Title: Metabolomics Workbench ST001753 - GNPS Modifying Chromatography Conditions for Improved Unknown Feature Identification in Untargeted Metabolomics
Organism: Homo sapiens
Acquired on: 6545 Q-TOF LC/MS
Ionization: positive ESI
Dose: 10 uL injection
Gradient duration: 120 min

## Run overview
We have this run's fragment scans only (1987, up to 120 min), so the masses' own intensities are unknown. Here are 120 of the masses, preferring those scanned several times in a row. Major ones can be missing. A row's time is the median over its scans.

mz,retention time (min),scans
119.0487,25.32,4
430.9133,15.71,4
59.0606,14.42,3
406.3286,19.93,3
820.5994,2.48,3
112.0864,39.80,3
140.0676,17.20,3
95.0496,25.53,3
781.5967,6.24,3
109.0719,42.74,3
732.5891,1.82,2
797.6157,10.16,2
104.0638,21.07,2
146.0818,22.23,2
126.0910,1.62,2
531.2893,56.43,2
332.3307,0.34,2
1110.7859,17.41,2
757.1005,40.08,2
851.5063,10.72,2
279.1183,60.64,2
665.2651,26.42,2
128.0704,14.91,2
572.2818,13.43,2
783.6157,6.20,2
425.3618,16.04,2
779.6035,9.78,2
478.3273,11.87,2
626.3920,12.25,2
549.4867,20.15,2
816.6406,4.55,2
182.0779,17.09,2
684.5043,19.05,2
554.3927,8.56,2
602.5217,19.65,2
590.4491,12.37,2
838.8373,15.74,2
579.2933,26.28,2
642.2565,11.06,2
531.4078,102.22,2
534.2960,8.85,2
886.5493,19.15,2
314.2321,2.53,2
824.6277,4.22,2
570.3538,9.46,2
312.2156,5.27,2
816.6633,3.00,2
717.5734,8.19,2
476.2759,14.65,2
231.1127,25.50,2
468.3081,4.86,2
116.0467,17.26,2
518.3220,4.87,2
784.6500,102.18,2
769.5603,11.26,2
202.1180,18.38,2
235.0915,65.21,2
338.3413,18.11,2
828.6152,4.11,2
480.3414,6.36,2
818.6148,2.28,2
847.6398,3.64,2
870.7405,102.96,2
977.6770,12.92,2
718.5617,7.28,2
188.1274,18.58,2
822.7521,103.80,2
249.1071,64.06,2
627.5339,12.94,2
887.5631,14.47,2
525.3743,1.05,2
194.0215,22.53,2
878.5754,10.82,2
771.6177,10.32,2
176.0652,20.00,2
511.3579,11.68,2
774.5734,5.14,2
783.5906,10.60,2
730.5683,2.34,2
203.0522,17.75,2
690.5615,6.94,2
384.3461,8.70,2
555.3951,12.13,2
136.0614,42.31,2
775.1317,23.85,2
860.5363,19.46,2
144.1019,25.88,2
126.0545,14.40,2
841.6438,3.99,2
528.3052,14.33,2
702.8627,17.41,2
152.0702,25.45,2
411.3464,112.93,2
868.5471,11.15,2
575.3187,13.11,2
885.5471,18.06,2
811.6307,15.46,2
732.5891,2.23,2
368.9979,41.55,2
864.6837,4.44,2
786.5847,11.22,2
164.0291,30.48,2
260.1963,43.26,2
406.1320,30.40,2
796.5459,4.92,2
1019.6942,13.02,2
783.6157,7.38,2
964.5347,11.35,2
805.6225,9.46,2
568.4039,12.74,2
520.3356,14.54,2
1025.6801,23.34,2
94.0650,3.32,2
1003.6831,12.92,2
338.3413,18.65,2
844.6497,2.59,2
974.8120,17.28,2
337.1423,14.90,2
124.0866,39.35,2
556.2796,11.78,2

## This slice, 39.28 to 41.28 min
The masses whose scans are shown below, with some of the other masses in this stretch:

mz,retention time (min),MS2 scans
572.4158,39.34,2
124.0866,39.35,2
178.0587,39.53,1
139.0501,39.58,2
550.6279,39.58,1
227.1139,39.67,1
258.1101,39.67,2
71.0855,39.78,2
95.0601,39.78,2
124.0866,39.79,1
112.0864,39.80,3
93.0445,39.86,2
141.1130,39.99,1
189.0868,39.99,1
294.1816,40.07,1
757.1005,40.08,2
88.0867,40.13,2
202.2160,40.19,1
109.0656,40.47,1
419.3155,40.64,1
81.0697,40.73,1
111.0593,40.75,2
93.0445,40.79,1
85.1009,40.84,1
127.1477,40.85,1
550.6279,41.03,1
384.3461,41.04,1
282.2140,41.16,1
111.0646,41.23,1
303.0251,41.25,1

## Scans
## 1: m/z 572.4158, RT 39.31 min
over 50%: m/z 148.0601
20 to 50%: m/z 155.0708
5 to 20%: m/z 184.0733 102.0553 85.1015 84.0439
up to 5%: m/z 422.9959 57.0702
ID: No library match. Formula candidates: C31H58NO8+ 0.42. Fragments with one fitting formula: 155.0708 C8H11O3+, 102.0553 C4H8NO2+, 85.1015 C6H13+, 84.0439 C4H6NO+.

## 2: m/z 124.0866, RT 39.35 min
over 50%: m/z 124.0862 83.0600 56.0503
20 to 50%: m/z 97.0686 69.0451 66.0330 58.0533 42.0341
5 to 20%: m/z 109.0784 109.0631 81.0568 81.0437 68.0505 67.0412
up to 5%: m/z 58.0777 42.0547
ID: Composition C6H10N3+; not identified further.
Annotated peaks: 42.0341 = C2H4N+ (loss of C4H6N2); 56.0503 = C3H6N+ (loss of C3H4N2); 66.0330 = C4H4N+ (loss of C2H6N2); 68.0505 = C4H6N+ (loss of C2H4N2); 69.0451 = C3H5N2+ (loss of C3H5N); 81.0437 = C4H5N2+ (loss of C2H5N); 83.0600 = C4H7N2+ (loss of C2H3N); 124.0862 = C6H10N3+ precursor

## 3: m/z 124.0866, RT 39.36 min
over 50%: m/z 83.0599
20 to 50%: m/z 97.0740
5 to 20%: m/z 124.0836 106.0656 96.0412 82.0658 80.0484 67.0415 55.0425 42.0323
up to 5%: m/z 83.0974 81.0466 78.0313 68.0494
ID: Composition C6H10N3+; not identified further.
Annotated peaks: 68.0494 = C4H6N+ (loss of C2H4N2); 80.0484 = C5H6N+ (loss of CH4N2); 82.0658 = C5H8N+ (loss of CH2N2); 83.0599 = C4H7N2+ (loss of C2H3N)

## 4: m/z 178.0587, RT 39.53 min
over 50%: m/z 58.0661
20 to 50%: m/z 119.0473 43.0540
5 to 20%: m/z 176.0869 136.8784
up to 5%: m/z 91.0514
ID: Ion formula probably C6H9N3NaO2+. The call may need more than this one scan.
Chance of each structure for C6H9N3O2 [M+Na]+: histidine, NC(Cc1c[nH]cn1)C(=O)O (55%); not listed (45%)
Annotated peaks: 43.0540 = C3H7+ (loss of C3H2N3NaO2); 58.0661 = C3H8N+ (loss of C3HN2NaO2)

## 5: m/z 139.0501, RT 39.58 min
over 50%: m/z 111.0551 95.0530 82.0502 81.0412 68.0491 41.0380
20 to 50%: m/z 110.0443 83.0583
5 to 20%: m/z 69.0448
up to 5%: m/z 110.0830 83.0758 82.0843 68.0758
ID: Composition C6H7N2O2+; not identified further.

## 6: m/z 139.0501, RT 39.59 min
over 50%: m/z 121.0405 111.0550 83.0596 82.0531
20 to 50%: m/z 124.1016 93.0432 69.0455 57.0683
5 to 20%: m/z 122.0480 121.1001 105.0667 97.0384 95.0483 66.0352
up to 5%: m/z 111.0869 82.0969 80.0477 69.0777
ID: Likely formula C6H6N2O2 ([M+H]+, ion C6H7N2O2+).
Annotated peaks: 69.0455 = C3H5N2+ (loss of C3H2O2); 83.0596 = C4H7N2+ (loss of C2O2); 111.0550 = C5H7N2O+ (loss of CO); 121.0405 = C6H5N2O+ (loss of H2O); 122.0480 = C6H6N2O+•

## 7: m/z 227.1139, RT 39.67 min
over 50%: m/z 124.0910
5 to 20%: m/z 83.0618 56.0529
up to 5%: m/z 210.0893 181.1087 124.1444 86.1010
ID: Ion formula probably C9H15N4O3+. This scan alone may not settle the call. Much of the strong signal is not assigned to this ion.

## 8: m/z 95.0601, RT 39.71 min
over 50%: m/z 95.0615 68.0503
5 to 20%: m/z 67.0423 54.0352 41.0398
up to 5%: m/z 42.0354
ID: Composition C5H7N2+; not identified further. Likely class: Pyridines and derivatives.
Annotated peaks: 68.0503 = C4H6N+ (loss of HCN)

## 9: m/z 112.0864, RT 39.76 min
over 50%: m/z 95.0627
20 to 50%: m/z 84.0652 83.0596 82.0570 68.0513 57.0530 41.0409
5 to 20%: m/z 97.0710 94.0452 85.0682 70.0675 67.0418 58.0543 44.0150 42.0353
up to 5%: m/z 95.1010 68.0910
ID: Composition C5H10N3+; not identified further. This ion alone may not settle the call.

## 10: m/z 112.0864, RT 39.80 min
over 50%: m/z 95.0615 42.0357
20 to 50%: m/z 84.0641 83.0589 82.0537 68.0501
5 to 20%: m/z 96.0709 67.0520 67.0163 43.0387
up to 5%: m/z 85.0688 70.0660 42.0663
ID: Ion formula probably C5H10N3+. This ion alone may not settle the call.

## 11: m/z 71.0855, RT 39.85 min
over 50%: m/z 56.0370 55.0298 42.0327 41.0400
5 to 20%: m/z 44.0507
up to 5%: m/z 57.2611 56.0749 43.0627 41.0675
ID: Ion formula probably C5H11+. Much of the strong signal is not assigned to this ion.

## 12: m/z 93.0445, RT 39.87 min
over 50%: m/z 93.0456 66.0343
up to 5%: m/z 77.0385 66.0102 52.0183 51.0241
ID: Likely formula C5H4N2 ([M+H]+, ion C5H5N2+).
Annotated peaks: 52.0183 = C3H2N+ (loss of C2H3N); 66.0343 = C4H4N+ (loss of HCN); 93.0456 = C5H5N2+ precursor

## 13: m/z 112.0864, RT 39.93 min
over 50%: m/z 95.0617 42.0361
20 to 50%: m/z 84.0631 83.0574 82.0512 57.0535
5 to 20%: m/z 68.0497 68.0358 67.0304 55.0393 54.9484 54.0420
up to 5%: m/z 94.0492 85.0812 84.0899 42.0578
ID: Ion formula probably C5H10N3+. Possibly formed in the source.

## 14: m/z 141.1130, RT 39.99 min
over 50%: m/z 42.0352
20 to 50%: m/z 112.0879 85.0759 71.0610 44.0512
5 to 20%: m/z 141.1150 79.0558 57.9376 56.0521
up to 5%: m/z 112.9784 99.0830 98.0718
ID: Ion formula probably C6H13N4+. This ion alone may not settle the call.

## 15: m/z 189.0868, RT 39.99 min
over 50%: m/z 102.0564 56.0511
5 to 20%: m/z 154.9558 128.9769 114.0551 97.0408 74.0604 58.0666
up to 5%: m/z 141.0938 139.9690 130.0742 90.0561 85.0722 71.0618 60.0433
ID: Ion formula probably C7H13N2O4+. The call may need more than this one scan.

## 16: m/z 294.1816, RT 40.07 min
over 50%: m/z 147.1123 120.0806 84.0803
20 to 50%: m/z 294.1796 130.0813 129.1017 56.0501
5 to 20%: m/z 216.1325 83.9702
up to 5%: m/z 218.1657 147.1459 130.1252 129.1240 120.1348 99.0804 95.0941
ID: [M+H]+ of C15H23N3O3; probably phenylalanyllysine, NCCCCC(NC(=O)C(N)Cc1ccccc1)C(=O)O or a near isomer. Likely class: Carboxylic acids and derivatives.
Annotated peaks: 56.0501 = C3H6N+; 84.0803 = C5H10N+; 120.0806 = C8H10N+ (loss of C7H14N2O3); 129.1017 = C6H13N2O+ (loss of C9H11NO2); 147.1123 = C6H15N2O2+ (loss of C9H9NO); 294.1796 = C15H24N3O3+ precursor

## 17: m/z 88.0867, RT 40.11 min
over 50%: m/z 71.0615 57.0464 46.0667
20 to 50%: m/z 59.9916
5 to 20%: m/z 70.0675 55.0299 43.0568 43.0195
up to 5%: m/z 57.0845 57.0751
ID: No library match. No confident formula. Losses from the precursor: NH3 to 71.0615.

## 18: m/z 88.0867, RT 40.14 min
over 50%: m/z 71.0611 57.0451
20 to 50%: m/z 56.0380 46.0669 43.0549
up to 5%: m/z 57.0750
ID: Ion formula probably C3H10N3+.
Annotated peaks: 57.0451 = C2H5N2+ (loss of CH5N); 71.0611 = C3H7N2+ (loss of NH3)

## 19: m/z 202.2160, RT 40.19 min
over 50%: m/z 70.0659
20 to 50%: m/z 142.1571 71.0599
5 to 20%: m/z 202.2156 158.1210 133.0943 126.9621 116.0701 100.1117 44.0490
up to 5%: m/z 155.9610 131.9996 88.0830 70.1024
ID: Ion formula probably C12H28NO+.
Annotated peaks: 44.0490 = C2H6N+ (loss of C10H22O); 70.0659 = C4H8N+; 100.1117 = C6H14N+ (loss of C6H14O); 202.2156 = C12H28NO+ precursor

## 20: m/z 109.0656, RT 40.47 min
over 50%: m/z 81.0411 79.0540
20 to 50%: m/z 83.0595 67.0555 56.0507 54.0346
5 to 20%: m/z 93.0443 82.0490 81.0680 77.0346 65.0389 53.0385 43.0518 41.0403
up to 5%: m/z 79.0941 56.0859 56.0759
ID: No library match. No confident formula. Losses from the precursor: C2H2O to 67.0555. Fragments with one fitting formula: 79.0540 C6H7+, 65.0389 C5H5+, 54.0346 C3H4N+, 53.0385 C4H5+.

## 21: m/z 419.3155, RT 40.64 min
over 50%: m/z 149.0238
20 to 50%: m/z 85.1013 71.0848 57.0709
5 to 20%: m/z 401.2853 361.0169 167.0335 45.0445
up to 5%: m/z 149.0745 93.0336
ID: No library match. Formula candidates: C26H43O4+ 0.70. The first would be C26H42O4 as [M+H]+. Under C26H43O4+: peaks explained: 167.0335 C8H7O4+, 149.0238 C8H5O3+, 93.0336 C6H5O+, 85.1013 C6H13+, 71.0848 C5H11+, 57.0709 C4H9+.

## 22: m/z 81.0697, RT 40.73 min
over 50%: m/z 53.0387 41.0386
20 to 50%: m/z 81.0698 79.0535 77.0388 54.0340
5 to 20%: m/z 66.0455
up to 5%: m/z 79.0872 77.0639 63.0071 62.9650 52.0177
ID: Ion formula probably C6H9+.
Annotated peaks: 41.0386 = C3H5+ (loss of C3H4); 53.0387 = C4H5+ (loss of C2H4); 81.0698 = C6H9+ precursor

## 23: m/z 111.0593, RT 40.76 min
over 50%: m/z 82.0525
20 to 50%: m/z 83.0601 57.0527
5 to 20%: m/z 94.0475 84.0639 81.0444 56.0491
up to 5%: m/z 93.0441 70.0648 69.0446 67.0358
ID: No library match. No confident formula.

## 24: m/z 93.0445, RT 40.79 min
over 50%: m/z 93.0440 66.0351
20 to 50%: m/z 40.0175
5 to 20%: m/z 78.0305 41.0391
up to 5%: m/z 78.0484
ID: Ion formula probably C5H5N2+. This ion alone may not settle the call.

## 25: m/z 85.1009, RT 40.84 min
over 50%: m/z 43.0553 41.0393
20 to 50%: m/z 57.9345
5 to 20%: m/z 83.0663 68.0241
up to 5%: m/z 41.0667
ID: Composition C6H13+; not identified further.
Annotated peaks: 41.0393 = C3H5+ (loss of C3H8); 43.0553 = C3H7+ (loss of C3H6)

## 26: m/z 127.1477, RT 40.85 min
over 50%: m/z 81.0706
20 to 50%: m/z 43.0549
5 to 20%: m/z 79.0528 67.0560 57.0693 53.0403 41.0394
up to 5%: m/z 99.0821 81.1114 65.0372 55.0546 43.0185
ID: Composition C9H19+; not identified further. Much of the strong signal is not assigned to this ion.

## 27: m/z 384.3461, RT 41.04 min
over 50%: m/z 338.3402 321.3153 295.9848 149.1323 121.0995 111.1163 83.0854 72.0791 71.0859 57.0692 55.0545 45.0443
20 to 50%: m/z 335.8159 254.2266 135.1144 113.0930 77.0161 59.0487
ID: Composition C23H46NO3+; not identified further.
Annotated peaks: 55.0545 = C4H7+; 57.0692 = C4H9+; 59.0487 = C3H7O+; 71.0859 = C5H11+; 83.0854 = C6H11+; 111.1163 = C8H15+; 149.1323 = C11H17+; 321.3153 = C22H41O+ (loss of CH5NO2); 338.3402 = C22H44NO+ (loss of CH2O2)

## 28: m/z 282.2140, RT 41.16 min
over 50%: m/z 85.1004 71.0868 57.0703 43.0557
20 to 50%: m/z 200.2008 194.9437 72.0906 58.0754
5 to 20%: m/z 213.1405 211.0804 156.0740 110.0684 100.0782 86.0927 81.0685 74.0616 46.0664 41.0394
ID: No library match. No confident formula. Fragments with one fitting formula: 85.1004 C6H13+, 57.0703 C4H9+, 41.0394 C3H5+.

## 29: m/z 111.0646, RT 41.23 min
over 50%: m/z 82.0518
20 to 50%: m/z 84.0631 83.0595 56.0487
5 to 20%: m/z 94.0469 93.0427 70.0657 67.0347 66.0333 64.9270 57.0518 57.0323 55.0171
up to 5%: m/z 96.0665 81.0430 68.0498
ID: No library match. No confident formula. Fragments with one fitting formula: 66.0333 C4H4N+, 56.0487 C3H6N+.

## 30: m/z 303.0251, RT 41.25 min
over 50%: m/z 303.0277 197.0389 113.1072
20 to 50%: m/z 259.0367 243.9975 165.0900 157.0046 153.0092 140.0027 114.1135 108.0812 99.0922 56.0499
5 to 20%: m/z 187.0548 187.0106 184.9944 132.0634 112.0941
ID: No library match. No confident formula. Losses from the precursor: CO2 to 259.0367. Fragments with one fitting formula: 99.0922 C5H11N2+, 56.0499 C3H6N+.

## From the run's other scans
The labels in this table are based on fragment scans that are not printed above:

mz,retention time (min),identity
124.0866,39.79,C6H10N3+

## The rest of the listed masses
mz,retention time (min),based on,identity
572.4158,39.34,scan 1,unassigned
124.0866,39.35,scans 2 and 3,C6H10N3+
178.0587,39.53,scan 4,tentatively C6H9N3NaO2+
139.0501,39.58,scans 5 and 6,probably C6H6N2O2 [M+H]+
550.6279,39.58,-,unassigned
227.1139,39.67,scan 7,tentatively C9H15N4O3+ (the spectrum may be mixed)
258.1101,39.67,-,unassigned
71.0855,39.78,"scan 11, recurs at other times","tentatively C5H11+ (the spectrum may be mixed) (perhaps background, or a peak's tail)"
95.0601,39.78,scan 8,C5H7N2+
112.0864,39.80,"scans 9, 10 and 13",probably C5H10N3+
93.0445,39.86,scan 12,probably C5H4N2 [M+H]+
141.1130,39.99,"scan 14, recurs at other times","tentatively C6H13N4+ (perhaps background, or a peak's tail)"
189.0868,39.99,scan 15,tentatively C7H13N2O4+
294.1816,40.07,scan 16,"likely phenylalanyllysine or an isomer, C15H23N3O3 [M+H]+"
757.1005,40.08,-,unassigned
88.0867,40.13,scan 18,tentatively C3H10N3+
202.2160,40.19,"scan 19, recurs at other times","tentatively C12H28NO+ (perhaps background, or a peak's tail)"
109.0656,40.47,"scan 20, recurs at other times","unassigned (perhaps background, or a peak's tail)"
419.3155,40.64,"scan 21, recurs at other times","unassigned (perhaps background, or a peak's tail)"
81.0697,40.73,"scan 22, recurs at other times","tentatively C6H9+ (perhaps background, or a peak's tail)"
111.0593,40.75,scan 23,unassigned
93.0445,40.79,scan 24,tentatively C5H5N2+
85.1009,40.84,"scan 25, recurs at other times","C6H13+ (perhaps background, or a peak's tail)"
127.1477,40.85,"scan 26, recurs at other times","probably C9H19+ (the spectrum may be mixed) (perhaps background, or a peak's tail)"
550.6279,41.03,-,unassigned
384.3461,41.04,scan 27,C23H46NO3+
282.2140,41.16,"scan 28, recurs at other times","unassigned (perhaps background, or a peak's tail)"
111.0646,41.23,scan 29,unassigned
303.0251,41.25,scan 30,unassigned